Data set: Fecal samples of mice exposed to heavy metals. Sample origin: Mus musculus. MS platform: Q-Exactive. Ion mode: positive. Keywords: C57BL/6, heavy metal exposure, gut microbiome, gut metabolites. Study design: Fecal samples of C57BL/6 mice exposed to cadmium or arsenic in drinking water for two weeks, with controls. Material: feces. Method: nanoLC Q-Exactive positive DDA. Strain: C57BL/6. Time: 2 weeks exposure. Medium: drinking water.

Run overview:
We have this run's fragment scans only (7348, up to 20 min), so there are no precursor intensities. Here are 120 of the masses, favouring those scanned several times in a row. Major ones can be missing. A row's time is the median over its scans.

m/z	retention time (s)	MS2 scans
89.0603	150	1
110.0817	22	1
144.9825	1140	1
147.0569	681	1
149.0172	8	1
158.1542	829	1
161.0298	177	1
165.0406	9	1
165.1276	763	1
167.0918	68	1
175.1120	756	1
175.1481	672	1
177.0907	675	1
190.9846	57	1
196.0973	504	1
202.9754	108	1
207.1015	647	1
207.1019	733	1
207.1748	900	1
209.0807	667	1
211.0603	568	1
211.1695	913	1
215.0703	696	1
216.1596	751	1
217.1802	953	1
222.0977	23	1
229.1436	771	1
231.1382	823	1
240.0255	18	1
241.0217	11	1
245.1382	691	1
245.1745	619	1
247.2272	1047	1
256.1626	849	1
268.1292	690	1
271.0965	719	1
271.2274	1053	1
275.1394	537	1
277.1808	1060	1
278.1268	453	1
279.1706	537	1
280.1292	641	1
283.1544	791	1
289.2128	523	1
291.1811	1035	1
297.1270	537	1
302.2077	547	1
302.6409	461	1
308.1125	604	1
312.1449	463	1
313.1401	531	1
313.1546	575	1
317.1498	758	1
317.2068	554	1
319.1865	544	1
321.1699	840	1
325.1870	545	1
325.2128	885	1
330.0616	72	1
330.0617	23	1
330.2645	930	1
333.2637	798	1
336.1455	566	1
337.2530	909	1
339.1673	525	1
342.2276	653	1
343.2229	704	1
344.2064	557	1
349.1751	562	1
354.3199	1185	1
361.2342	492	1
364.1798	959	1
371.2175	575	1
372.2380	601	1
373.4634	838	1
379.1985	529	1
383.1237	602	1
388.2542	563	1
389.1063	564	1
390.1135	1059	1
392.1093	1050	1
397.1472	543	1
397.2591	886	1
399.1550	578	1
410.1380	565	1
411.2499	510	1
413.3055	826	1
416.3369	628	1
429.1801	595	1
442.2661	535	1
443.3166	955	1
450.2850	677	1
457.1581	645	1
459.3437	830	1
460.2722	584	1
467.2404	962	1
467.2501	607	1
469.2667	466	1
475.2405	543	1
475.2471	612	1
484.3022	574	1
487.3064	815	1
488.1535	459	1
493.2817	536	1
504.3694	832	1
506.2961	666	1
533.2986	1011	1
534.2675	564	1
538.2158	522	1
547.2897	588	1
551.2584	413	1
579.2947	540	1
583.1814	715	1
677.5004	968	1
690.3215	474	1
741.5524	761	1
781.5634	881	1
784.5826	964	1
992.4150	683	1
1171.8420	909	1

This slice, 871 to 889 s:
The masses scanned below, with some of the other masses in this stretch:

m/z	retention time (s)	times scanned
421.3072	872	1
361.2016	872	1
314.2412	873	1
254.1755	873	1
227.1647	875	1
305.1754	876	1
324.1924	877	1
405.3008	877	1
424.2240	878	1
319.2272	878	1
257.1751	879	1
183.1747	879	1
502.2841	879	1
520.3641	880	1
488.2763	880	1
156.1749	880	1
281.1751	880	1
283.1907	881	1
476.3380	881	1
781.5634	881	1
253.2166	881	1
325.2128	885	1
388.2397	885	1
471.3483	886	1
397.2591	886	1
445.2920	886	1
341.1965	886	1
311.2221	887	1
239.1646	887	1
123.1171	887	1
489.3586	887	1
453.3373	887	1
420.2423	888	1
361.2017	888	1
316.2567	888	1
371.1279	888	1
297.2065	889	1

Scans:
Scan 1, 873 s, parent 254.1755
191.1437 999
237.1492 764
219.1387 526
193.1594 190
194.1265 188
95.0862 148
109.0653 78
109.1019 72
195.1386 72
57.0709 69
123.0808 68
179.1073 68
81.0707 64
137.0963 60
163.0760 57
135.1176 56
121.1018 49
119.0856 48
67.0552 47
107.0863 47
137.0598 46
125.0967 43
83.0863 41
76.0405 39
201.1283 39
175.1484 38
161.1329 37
Likely formula C14H20O3 ([M+NH4]+, ion C14H24NO3+). Estimated probability 0.99.
Fragment ions:
  237.1492 = C14H21O3+ (NH3 lost)
  219.1387 = C14H19O2+ (H2O + NH3 lost)
  195.1386 = C12H19O2+ (C2H5NO lost)
  193.1594 = C13H21O+ (CH3NO2 lost)
  191.1437 = C13H19O+ (CH5NO2 lost)
  179.1073 = C11H15O2+ (C3H9NO lost)
  137.0963 = C9H13O+ (C5H11NO2 lost)
  137.0598 = C8H9O2+ (C6H15NO lost)
  135.1176 = C10H15+ (C4H9NO3 lost)
  125.0967 = C8H13O+ (C6H11NO2 lost)
  123.0808 = C8H11O+ (C6H13NO2 lost)
  121.1018 = C9H13+ (C5H11NO3 lost)
  119.0856 = C9H11+ (C5H13NO3 lost)
  109.1019 = C8H13+ (C6H11NO3 lost)
  109.0653 = C7H9O+ (C7H15NO2 lost)
  107.0863 = C8H11+ (C6H13NO3 lost)
  95.0862 = C7H11+ (C7H13NO3 lost)
  83.0863 = C6H11+ (C8H13NO3 lost)
  81.0707 = C6H9+ (C8H15NO3 lost)
  67.0552 = C5H7+ (C9H17NO3 lost)
  57.0709 = C4H9+ (C10H15NO3 lost)

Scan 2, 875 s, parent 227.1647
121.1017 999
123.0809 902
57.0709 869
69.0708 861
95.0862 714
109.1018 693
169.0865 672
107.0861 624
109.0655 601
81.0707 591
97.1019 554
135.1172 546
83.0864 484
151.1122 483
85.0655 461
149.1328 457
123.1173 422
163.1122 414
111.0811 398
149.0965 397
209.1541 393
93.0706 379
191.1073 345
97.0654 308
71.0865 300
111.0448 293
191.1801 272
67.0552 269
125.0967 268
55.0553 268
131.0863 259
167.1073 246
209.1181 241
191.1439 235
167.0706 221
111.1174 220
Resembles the [M+H]+ spectrum of 5-Dodecanolide (CCCCCCCC1CCCC(=O)O1, m/z 199.1693); the precursor differs by +CO. Likely C13H22O3, observed as [M+H]+. The formula is firmer than the structure.
Fragment ions:
  209.1541 = C13H21O2+ (H2O lost)
  191.1439 = C13H19O+ (2 H2O lost)
  169.0865 = C9H13O3+ (C4H10 lost)
  167.1073 = C10H15O2+ (C3H8O lost)
  163.1122 = C11H15O+
  151.1122 = C10H15O+ (C3H8O2 lost)
  149.0965 = C10H13O+
  135.1172 = C10H15+ (C3H8O3 lost)
  125.0967 = C8H13O+ (C5H10O2 lost)
  123.1173 = C9H15+ (C4H8O3 lost)
  123.0809 = C8H11O+ (C5H12O2 lost)
  121.1017 = C9H13+ (C4H10O3 lost)
  111.1174 = C8H15+ (C5H8O3 lost)
  111.0811 = C7H11O+ (C6H12O2 lost)
  111.0448 = C6H7O2+ (C7H16O lost)
  109.1018 = C8H13+ (C5H10O3 lost)
  109.0655 = C7H9O+ (C6H14O2 lost)
  107.0861 = C8H11+ (C5H12O3 lost)
  97.1019 = C7H13+ (C6H10O3 lost)
  97.0654 = C6H9O+ (C7H14O2 lost)
  95.0862 = C7H11+ (C6H12O3 lost)
  93.0706 = C7H9+ (C6H14O3 lost)
  85.0655 = C5H9O+ (C8H14O2 lost)
  83.0864 = C6H11+ (C7H12O3 lost)
  81.0707 = C6H9+ (C7H14O3 lost)
  71.0865 = C5H11+ (C8H12O3 lost)
  69.0708 = C5H9+ (C8H14O3 lost)
  67.0552 = C5H7+ (C8H16O3 lost)
  57.0709 = C4H9+ (C9H14O3 lost)
  55.0553 = C4H7+ (C9H16O3 lost)

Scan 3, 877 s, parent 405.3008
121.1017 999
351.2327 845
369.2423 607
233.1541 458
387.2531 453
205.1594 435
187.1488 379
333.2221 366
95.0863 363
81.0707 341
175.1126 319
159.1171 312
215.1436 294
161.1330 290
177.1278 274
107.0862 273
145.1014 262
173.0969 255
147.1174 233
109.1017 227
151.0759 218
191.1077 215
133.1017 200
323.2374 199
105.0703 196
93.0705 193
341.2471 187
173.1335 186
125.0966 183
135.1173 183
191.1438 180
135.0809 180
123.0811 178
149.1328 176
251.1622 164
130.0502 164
Ion formula probably C25H41O4+. Estimated probability 0.76.
Fragment ions:
  341.2471 = C23H33O2+
  323.2374 = C23H31O+
  233.1541 = C15H21O2+ (C10H20O2 lost)
  215.1436 = C15H19O+ (C10H22O3 lost)
  205.1594 = C14H21O+
  191.1438 = C13H19O+
  191.1077 = C12H15O2+
  187.1488 = C14H19+
  177.1278 = C12H17O+
  175.1126 = C12H15O+
  173.1335 = C13H17+
  173.0969 = C12H13O+
  161.1330 = C12H17+
  159.1171 = C12H15+
  151.0759 = C9H11O2+
  149.1328 = C11H17+
  147.1174 = C11H15+
  145.1014 = C11H13+
  135.1173 = C10H15+
  135.0809 = C9H11O+
  133.1017 = C10H13+
  125.0966 = C8H13O+
  123.0811 = C8H11O+
  121.1017 = C9H13+
  109.1017 = C8H13+
  107.0862 = C8H11+
  105.0703 = C8H9+
  95.0863 = C7H11+
  93.0705 = C7H9+
  81.0707 = C6H9+

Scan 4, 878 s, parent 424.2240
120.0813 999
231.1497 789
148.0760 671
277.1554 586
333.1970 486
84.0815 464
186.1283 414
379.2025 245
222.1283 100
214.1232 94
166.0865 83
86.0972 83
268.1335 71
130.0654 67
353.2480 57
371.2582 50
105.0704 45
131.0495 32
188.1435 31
Likely formula C24H29N3O4 ([M+H]+, ion C24H30N3O4+). Estimated probability 0.78. Class: Carboxylic acids and derivatives.
Fragment ions:
  379.2025 = C23H27N2O3+ (CH3NO lost)
  333.1970 = C22H25N2O+ (C2H5NO3 lost)
  277.1554 = C15H21N2O3+ (C9H9NO lost)
  268.1335 = C17H18NO2+ (C7H12N2O2 lost)
  231.1497 = C14H19N2O+ (C10H11NO3 lost)
  222.1283 = C16H16N+
  214.1232 = C14H16NO+
  186.1283 = C13H16N+
  166.0865 = C9H12NO2+
  148.0760 = C9H10NO+
  130.0654 = C9H8N+
  120.0813 = C8H10N+
  105.0704 = C8H9+
  86.0972 = C5H12N+
  84.0815 = C5H10N+

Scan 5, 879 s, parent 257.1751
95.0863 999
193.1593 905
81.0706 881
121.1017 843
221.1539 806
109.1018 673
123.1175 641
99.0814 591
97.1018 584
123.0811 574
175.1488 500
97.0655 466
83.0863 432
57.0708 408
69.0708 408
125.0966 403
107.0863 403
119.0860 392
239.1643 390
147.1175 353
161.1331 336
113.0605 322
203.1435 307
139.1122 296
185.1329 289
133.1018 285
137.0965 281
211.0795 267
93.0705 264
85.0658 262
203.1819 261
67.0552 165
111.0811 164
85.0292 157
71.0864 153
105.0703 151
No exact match. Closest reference: Dodecanedioic acid, O=C(O)CCCCCCCCCCC(=O)O ([M+H]+ 231.1591), shifted by +26.0157 (+C2H2). So [M+H]+ of C14H24O4. Treat the relationship as a lead only.
Fragment ions:
  239.1643 = C14H23O3+ (H2O lost)
  221.1539 = C14H21O2+ (2 H2O lost)
  203.1435 = C14H19O+ (3 H2O lost)
  193.1593 = C13H21O+ (CH2O2 + H2O lost)
  185.1329 = C14H17+
  175.1488 = C13H19+
  161.1331 = C12H17+
  147.1175 = C11H15+
  137.0965 = C9H13O+ (C5H12O3 lost)
  133.1018 = C10H13+
  125.0966 = C8H13O+ (C6H12O3 lost)
  123.1175 = C9H15+ (C5H10O4 lost)
  123.0811 = C8H11O+ (C6H14O3 lost)
  121.1017 = C9H13+ (C5H12O4 lost)
  119.0860 = C9H11+
  111.0811 = C7H11O+ (C7H14O3 lost)
  109.1018 = C8H13+ (C6H12O4 lost)
  107.0863 = C8H11+ (C6H14O4 lost)
  105.0703 = C8H9+
  99.0814 = C6H11O+ (C8H14O3 lost)
  97.1018 = C7H13+ (C7H12O4 lost)
  97.0655 = C6H9O+ (C8H16O3 lost)
  95.0863 = C7H11+ (C7H14O4 lost)
  93.0705 = C7H9+ (C7H16O4 lost)
  85.0658 = C5H9O+ (C9H16O3 lost)
  83.0863 = C6H11+ (C8H14O4 lost)
  81.0706 = C6H9+ (C8H16O4 lost)
  71.0864 = C5H11+ (C9H14O4 lost)
  69.0708 = C5H9+ (C9H16O4 lost)
  67.0552 = C5H7+ (C9H18O4 lost)
  57.0708 = C4H9+

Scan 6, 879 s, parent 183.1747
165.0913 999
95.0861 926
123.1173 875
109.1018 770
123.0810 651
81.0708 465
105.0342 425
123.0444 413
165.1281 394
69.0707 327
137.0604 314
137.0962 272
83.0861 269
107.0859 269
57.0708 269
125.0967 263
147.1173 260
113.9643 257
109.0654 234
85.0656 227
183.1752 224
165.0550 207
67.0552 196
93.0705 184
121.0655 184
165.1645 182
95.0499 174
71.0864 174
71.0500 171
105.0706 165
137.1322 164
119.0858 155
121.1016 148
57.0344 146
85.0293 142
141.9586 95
Likely formula C12H22O ([M+H]+, ion C12H23O+). Estimated probability 0.96.
Fragment ions:
  183.1752 = precursor
  165.1645 = C12H21+ (H2O lost)
  137.1322 = C10H17+ (C2H6O lost)
  125.0967 = C8H13O+ (C4H10 lost)
  123.1173 = C9H15+ (C3H8O lost)
  121.1016 = C9H13+
  109.1018 = C8H13+ (C4H10O lost)
  95.0861 = C7H11+ (C5H12O lost)
  93.0705 = C7H9+
  85.0656 = C5H9O+ (C7H14 lost)
  83.0861 = C6H11+ (C6H12O lost)
  81.0708 = C6H9+ (C6H14O lost)
  71.0864 = C5H11+ (C7H12O lost)
  71.0500 = C4H7O+ (C8H16 lost)
  69.0707 = C5H9+ (C7H14O lost)
  67.0552 = C5H7+ (C7H16O lost)
  57.0708 = C4H9+ (C8H14O lost)
  57.0344 = C3H5O+ (C9H18 lost)

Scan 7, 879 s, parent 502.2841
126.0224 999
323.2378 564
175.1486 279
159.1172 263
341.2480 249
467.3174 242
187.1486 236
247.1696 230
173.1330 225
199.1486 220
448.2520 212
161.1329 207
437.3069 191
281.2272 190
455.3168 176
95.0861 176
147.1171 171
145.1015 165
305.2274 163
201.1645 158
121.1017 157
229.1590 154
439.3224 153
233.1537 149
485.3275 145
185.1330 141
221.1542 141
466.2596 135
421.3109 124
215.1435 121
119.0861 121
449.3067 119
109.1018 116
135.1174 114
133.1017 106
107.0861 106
Likely formula C25H43NO7S ([M+H]+, ion C25H44NO7S+). Estimated probability 0.94.
Fragment ions:
  448.2520 = C25H38NO4S+ (3 H2O lost)
  341.2480 = C23H33O2+
  323.2378 = C23H31O+
  305.2274 = C23H29+
  247.1696 = C16H23O2+
  233.1537 = C15H21O2+
  229.1590 = C16H21O+
  221.1542 = C14H21O2+
  215.1435 = C15H19O+
  201.1645 = C15H21+
  199.1486 = C15H19+
  187.1486 = C14H19+
  185.1330 = C14H17+
  175.1486 = C13H19+
  173.1330 = C13H17+
  161.1329 = C12H17+
  159.1172 = C12H15+
  147.1171 = C11H15+
  145.1015 = C11H13+
  135.1174 = C10H15+
  133.1017 = C10H13+
  126.0224 = C2H8NO3S+
  121.1017 = C9H13+
  119.0861 = C9H11+
  109.1018 = C8H13+
  107.0861 = C8H11+
  95.0861 = C7H11+
Ranked candidates for C25H43NO7S [M+H]+:
  0.13 CC(CC(=O)NCCS(=O)(=O)O)C1CCC2C3C(O)C(O)C4CC(O)CCC4(C)C3CCC12C (in silico)
  0.04 CC(CC(=O)NCCS(=O)(=O)O)C1CCC2C3C(O)CC4CC(O)CCC4(C)C3CC(O)C12C
  0.83 other

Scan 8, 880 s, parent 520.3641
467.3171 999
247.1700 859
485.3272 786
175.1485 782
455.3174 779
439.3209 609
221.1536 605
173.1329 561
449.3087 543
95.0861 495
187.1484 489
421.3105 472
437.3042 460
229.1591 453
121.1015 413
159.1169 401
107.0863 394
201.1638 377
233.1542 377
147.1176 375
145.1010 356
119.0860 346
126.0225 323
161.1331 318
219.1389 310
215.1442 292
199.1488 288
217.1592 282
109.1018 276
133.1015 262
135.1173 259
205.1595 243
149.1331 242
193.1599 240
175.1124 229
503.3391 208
Ion formula C30H50NO6+; adduct and structure open. Estimated probability 1.00. Class: Prenol lipids.
Fragment ions:
  503.3391 = C30H47O6+ (NH3 lost)
  485.3272 = C30H45O5+ (H2O + NH3 lost)
  467.3171 = C30H43O4+ (2 H2O + NH3 lost)
  455.3174 = C29H43O4+
  449.3087 = C30H41O3+
  439.3209 = C29H43O3+
  421.3105 = C29H41O2+
  247.1700 = C16H23O2+
  233.1542 = C15H21O2+
  229.1591 = C16H21O+
  221.1536 = C14H21O2+
  219.1389 = C14H19O2+
  217.1592 = C15H21O+
  215.1442 = C15H19O+
  205.1595 = C14H21O+
  201.1638 = C15H21+
  199.1488 = C15H19+
  193.1599 = C13H21O+
  187.1484 = C14H19+
  175.1485 = C13H19+
  175.1124 = C12H15O+
  173.1329 = C13H17+
  161.1331 = C12H17+
  159.1169 = C12H15+
  149.1331 = C11H17+
  147.1176 = C11H15+
  145.1010 = C11H13+
  135.1173 = C10H15+
  133.1015 = C10H13+
  121.1015 = C9H13+
  119.0860 = C9H11+
  109.1018 = C8H13+
  107.0863 = C8H11+
  95.0861 = C7H11+

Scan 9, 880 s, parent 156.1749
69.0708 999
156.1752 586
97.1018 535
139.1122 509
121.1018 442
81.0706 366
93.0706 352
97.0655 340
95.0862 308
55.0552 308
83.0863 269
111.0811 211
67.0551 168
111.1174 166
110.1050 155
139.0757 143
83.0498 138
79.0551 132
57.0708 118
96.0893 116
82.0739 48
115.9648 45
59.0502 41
Ion formula C10H22N+; adduct and structure open. Estimated probability 1.00.
Fragment ions:
  156.1752 = precursor
  111.1174 = C8H15+ (C2H7N lost)
  97.1018 = C7H13+ (C3H9N lost)
  83.0863 = C6H11+ (C4H11N lost)
  81.0706 = C6H9+
  69.0708 = C5H9+ (C5H13N lost)
  67.0551 = C5H7+
  57.0708 = C4H9+ (C6H13N lost)
  55.0552 = C4H7+ (C6H15N lost)

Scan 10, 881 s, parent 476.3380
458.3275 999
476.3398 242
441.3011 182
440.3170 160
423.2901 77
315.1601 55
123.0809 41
Ion formula C28H46NO5+; adduct and structure open. Estimated probability 0.99.
Fragment ions:
  476.3398 = precursor
  458.3275 = C28H44NO4+ (H2O lost)
  441.3011 = C28H41O4+ (H2O + NH3 lost)
  440.3170 = C28H42NO3+ (2 H2O lost)
  423.2901 = C28H39O3+ (2 H2O + NH3 lost)
  123.0809 = C8H11O+

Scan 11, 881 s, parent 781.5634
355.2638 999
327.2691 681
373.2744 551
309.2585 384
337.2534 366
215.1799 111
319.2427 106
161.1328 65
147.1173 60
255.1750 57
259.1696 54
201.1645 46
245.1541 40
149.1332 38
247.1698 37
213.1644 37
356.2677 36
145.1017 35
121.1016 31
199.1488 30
Ion formula C48H77O8+; adduct and structure open. Estimated probability 1.00. Class: Steroids and steroid derivatives.
Fragment ions:
  373.2744 = C24H37O3+
  355.2638 = C24H35O2+
  337.2534 = C24H33O+
  327.2691 = C23H35O+
  319.2427 = C24H31+
  309.2585 = C23H33+
  259.1696 = C17H23O2+
  255.1750 = C18H23O+
  245.1541 = C16H21O2+
  215.1799 = C16H23+
  201.1645 = C15H21+
  161.1328 = C12H17+
  147.1173 = C11H15+

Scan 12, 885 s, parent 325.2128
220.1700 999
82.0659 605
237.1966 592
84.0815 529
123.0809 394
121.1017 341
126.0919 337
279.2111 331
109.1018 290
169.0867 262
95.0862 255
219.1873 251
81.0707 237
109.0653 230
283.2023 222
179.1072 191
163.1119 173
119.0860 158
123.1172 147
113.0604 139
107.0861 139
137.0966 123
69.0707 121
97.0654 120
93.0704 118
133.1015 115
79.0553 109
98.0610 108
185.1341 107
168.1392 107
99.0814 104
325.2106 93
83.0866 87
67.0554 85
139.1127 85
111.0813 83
Ion formula C17H29N2O4+; adduct and structure open. Estimated probability 0.94. Class: Carboxylic acids and derivatives.
Fragment ions:
  325.2106 = precursor
  283.2023 = C15H27N2O3+ (C2H2O lost)
  237.1966 = C14H25N2O+ (C3H4O3 lost)
  220.1700 = C14H22NO+ (C3H7NO3 lost)
  219.1873 = C14H23N2+ (C3H6O4 lost)
  185.1341 = C14H17+
  179.1072 = C11H15O2+ (C6H14N2O2 lost)
  169.0867 = C9H13O3+ (C8H16N2O lost)
  168.1392 = C10H18NO+ (C7H11NO3 lost)
  163.1119 = C11H15O+ (C6H14N2O3 lost)
  139.1127 = C9H15O+ (C8H14N2O3 lost)
  137.0966 = C9H13O+ (C8H16N2O3 lost)
  133.1015 = C10H13+ (C7H16N2O4 lost)
  126.0919 = C7H12NO+ (C10H17NO3 lost)
  123.1172 = C9H15+
  123.0809 = C8H11O+
  121.1017 = C9H13+
  119.0860 = C9H11+
  113.0604 = C6H9O2+
  111.0813 = C7H11O+
  109.1018 = C8H13+
  109.0653 = C7H9O+
  107.0861 = C8H11+
  99.0814 = C6H11O+
  98.0610 = C5H8NO+
  97.0654 = C6H9O+
  95.0862 = C7H11+
  93.0704 = C7H9+
  84.0815 = C5H10N+
  83.0866 = C6H11+
  82.0659 = C5H8N+
  81.0707 = C6H9+
  79.0553 = C6H7+
  69.0707 = C5H9+
  67.0554 = C5H7+

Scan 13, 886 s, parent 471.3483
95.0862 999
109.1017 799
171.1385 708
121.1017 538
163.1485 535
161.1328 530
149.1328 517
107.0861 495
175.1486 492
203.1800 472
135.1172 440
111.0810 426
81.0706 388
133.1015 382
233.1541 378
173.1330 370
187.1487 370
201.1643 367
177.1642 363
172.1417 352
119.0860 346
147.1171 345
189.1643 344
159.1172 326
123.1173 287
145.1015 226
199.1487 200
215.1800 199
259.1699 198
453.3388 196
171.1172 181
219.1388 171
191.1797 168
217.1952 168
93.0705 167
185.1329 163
Likely formula C30H46O4 ([M+H]+, ion C30H47O4+). Estimated probability 0.84.
Fragment ions:
  453.3388 = C30H45O3+ (H2O lost)
  259.1699 = C17H23O2+
  233.1541 = C15H21O2+
  219.1388 = C14H19O2+
  217.1952 = C16H25+
  215.1800 = C16H23+
  203.1800 = C15H23+
  201.1643 = C15H21+
  199.1487 = C15H19+
  191.1797 = C14H23+
  189.1643 = C14H21+
  187.1487 = C14H19+
  185.1329 = C14H17+
  177.1642 = C13H21+
  175.1486 = C13H19+
  173.1330 = C13H17+
  171.1385 = C10H19O2+
  171.1172 = C13H15+
  163.1485 = C12H19+
  161.1328 = C12H17+
  159.1172 = C12H15+
  149.1328 = C11H17+
  147.1171 = C11H15+
  145.1015 = C11H13+
  135.1172 = C10H15+
  133.1015 = C10H13+
  123.1173 = C9H15+
  121.1017 = C9H13+
  119.0860 = C9H11+
  111.0810 = C7H11O+
  109.1017 = C8H13+
  107.0861 = C8H11+
  95.0862 = C7H11+
  93.0705 = C7H9+
  81.0706 = C6H9+

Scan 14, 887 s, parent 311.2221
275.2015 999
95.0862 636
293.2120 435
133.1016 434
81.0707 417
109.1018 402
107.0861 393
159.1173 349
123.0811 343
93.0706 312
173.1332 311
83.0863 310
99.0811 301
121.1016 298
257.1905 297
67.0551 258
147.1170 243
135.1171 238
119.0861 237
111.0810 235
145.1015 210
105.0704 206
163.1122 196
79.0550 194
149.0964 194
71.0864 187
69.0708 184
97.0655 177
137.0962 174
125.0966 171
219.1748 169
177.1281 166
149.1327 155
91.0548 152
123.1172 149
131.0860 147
Ion formula C18H31O4+; adduct and structure open. Estimated probability 1.00. Class: Fatty Acyls.
Fragment ions:
  293.2120 = C18H29O3+ (H2O lost)
  275.2015 = C18H27O2+ (2 H2O lost)
  257.1905 = C18H25O+ (3 H2O lost)
  219.1748 = C15H23O+ (C3H8O3 lost)
  177.1281 = C12H17O+ (C6H14O3 lost)
  163.1122 = C11H15O+ (C7H16O3 lost)
  159.1173 = C12H15+
  149.1327 = C11H17+ (C7H14O4 lost)
  149.0964 = C10H13O+ (C8H18O3 lost)
  147.1170 = C11H15+ (C7H16O4 lost)
  145.1015 = C11H13+
  137.0962 = C9H13O+ (C9H18O3 lost)
  135.1171 = C10H15+ (C8H16O4 lost)
  133.1016 = C10H13+ (C8H18O4 lost)
  131.0860 = C10H11+
  125.0966 = C8H13O+ (C10H18O3 lost)
  123.1172 = C9H15+ (C9H16O4 lost)
  123.0811 = C8H11O+ (C10H20O3 lost)
  121.1016 = C9H13+ (C9H18O4 lost)
  119.0861 = C9H11+ (C9H20O4 lost)
  111.0810 = C7H11O+
  109.1018 = C8H13+
  107.0861 = C8H11+
  105.0704 = C8H9+
  99.0811 = C6H11O+
  97.0655 = C6H9O+
  95.0862 = C7H11+
  93.0706 = C7H9+
  91.0548 = C7H7+
  83.0863 = C6H11+
  81.0707 = C6H9+
  79.0550 = C6H7+
  71.0864 = C5H11+
  69.0708 = C5H9+
  67.0551 = C5H7+

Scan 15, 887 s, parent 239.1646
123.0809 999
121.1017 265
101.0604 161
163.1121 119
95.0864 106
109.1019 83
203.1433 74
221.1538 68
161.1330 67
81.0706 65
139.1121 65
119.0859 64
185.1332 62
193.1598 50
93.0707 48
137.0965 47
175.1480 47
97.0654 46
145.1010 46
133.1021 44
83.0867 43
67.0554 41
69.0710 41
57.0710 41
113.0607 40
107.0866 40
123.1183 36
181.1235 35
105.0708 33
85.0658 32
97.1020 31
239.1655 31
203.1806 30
Likely formula C14H22O3 ([M+H]+, ion C14H23O3+). Estimated probability 0.84.
Fragment ions:
  239.1655 = precursor
  221.1538 = C14H21O2+ (H2O lost)
  203.1433 = C14H19O+ (2 H2O lost)
  193.1598 = C13H21O+ (CH2O2 lost)
  185.1332 = C14H17+ (3 H2O lost)
  175.1480 = C13H19+ (CH2O2 + H2O lost)
  163.1121 = C11H15O+ (C3H8O2 lost)
  161.1330 = C12H17+ (C2H6O3 lost)
  145.1010 = C11H13+
  139.1121 = C9H15O+ (C5H8O2 lost)
  137.0965 = C9H13O+ (C5H10O2 lost)
  133.1021 = C10H13+ (C4H10O3 lost)
  123.0809 = C8H11O+ (C6H12O2 lost)
  121.1017 = C9H13+ (C5H10O3 lost)
  119.0859 = C9H11+ (C5H12O3 lost)
  113.0607 = C6H9O2+ (C8H14O lost)
  109.1019 = C8H13+ (C6H10O3 lost)
  107.0866 = C8H11+ (C6H12O3 lost)
  101.0604 = C5H9O2+ (C9H14O lost)
  97.0654 = C6H9O+ (C8H14O2 lost)
  95.0864 = C7H11+ (C7H12O3 lost)
  93.0707 = C7H9+ (C7H14O3 lost)
  83.0867 = C6H11+ (C8H12O3 lost)
  81.0706 = C6H9+ (C8H14O3 lost)
  69.0710 = C5H9+ (C9H14O3 lost)
  67.0554 = C5H7+ (C9H16O3 lost)
  57.0710 = C4H9+ (C10H14O3 lost)

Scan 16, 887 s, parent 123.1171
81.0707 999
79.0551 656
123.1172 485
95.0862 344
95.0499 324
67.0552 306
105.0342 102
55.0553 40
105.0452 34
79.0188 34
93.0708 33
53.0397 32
Ion formula C9H15+; adduct and structure open. Estimated probability 1.00.
Fragment ions:
  123.1172 = precursor
  95.0862 = C7H11+ (C2H4 lost)
  81.0707 = C6H9+ (C3H6 lost)
  79.0551 = C6H7+ (C3H8 lost)
  67.0552 = C5H7+ (C4H8 lost)

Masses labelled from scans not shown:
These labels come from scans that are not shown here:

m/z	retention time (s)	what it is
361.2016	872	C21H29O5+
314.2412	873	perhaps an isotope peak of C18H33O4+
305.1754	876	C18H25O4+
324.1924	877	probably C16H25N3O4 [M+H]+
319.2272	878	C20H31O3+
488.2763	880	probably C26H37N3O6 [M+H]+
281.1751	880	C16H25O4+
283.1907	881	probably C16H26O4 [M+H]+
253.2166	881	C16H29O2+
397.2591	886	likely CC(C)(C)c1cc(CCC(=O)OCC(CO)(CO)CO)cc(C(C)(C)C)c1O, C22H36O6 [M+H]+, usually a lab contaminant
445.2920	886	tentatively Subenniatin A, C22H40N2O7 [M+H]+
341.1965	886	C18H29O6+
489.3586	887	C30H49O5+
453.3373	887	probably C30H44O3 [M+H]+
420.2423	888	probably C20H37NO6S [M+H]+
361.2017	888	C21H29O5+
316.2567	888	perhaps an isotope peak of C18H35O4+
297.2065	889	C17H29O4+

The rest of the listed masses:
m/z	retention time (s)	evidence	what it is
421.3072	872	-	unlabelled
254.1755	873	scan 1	probably C14H20O3 [M+NH4]+
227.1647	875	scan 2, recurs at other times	probably C13H22O3 [M+H]+ (perhaps background, or a peak's tail)
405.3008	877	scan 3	tentatively C25H41O4+
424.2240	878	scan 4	probably C24H29N3O4 [M+H]+
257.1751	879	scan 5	probably C14H24O4 [M+H]+
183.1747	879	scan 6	probably C12H22O [M+H]+
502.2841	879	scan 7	probably C25H43NO7S [M+H]+
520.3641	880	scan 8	C30H50NO6+
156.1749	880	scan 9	C10H22N+
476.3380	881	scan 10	C28H46NO5+
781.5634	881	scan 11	C48H77O8+
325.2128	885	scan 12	C17H29N2O4+
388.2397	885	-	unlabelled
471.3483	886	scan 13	probably C30H46O4 [M+H]+
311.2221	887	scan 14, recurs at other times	C18H31O4+ (perhaps background, or a peak's tail)
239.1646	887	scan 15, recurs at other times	probably C14H22O3 [M+H]+ (perhaps background, or a peak's tail)
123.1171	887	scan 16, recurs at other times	C9H15+ (perhaps background, or a peak's tail)
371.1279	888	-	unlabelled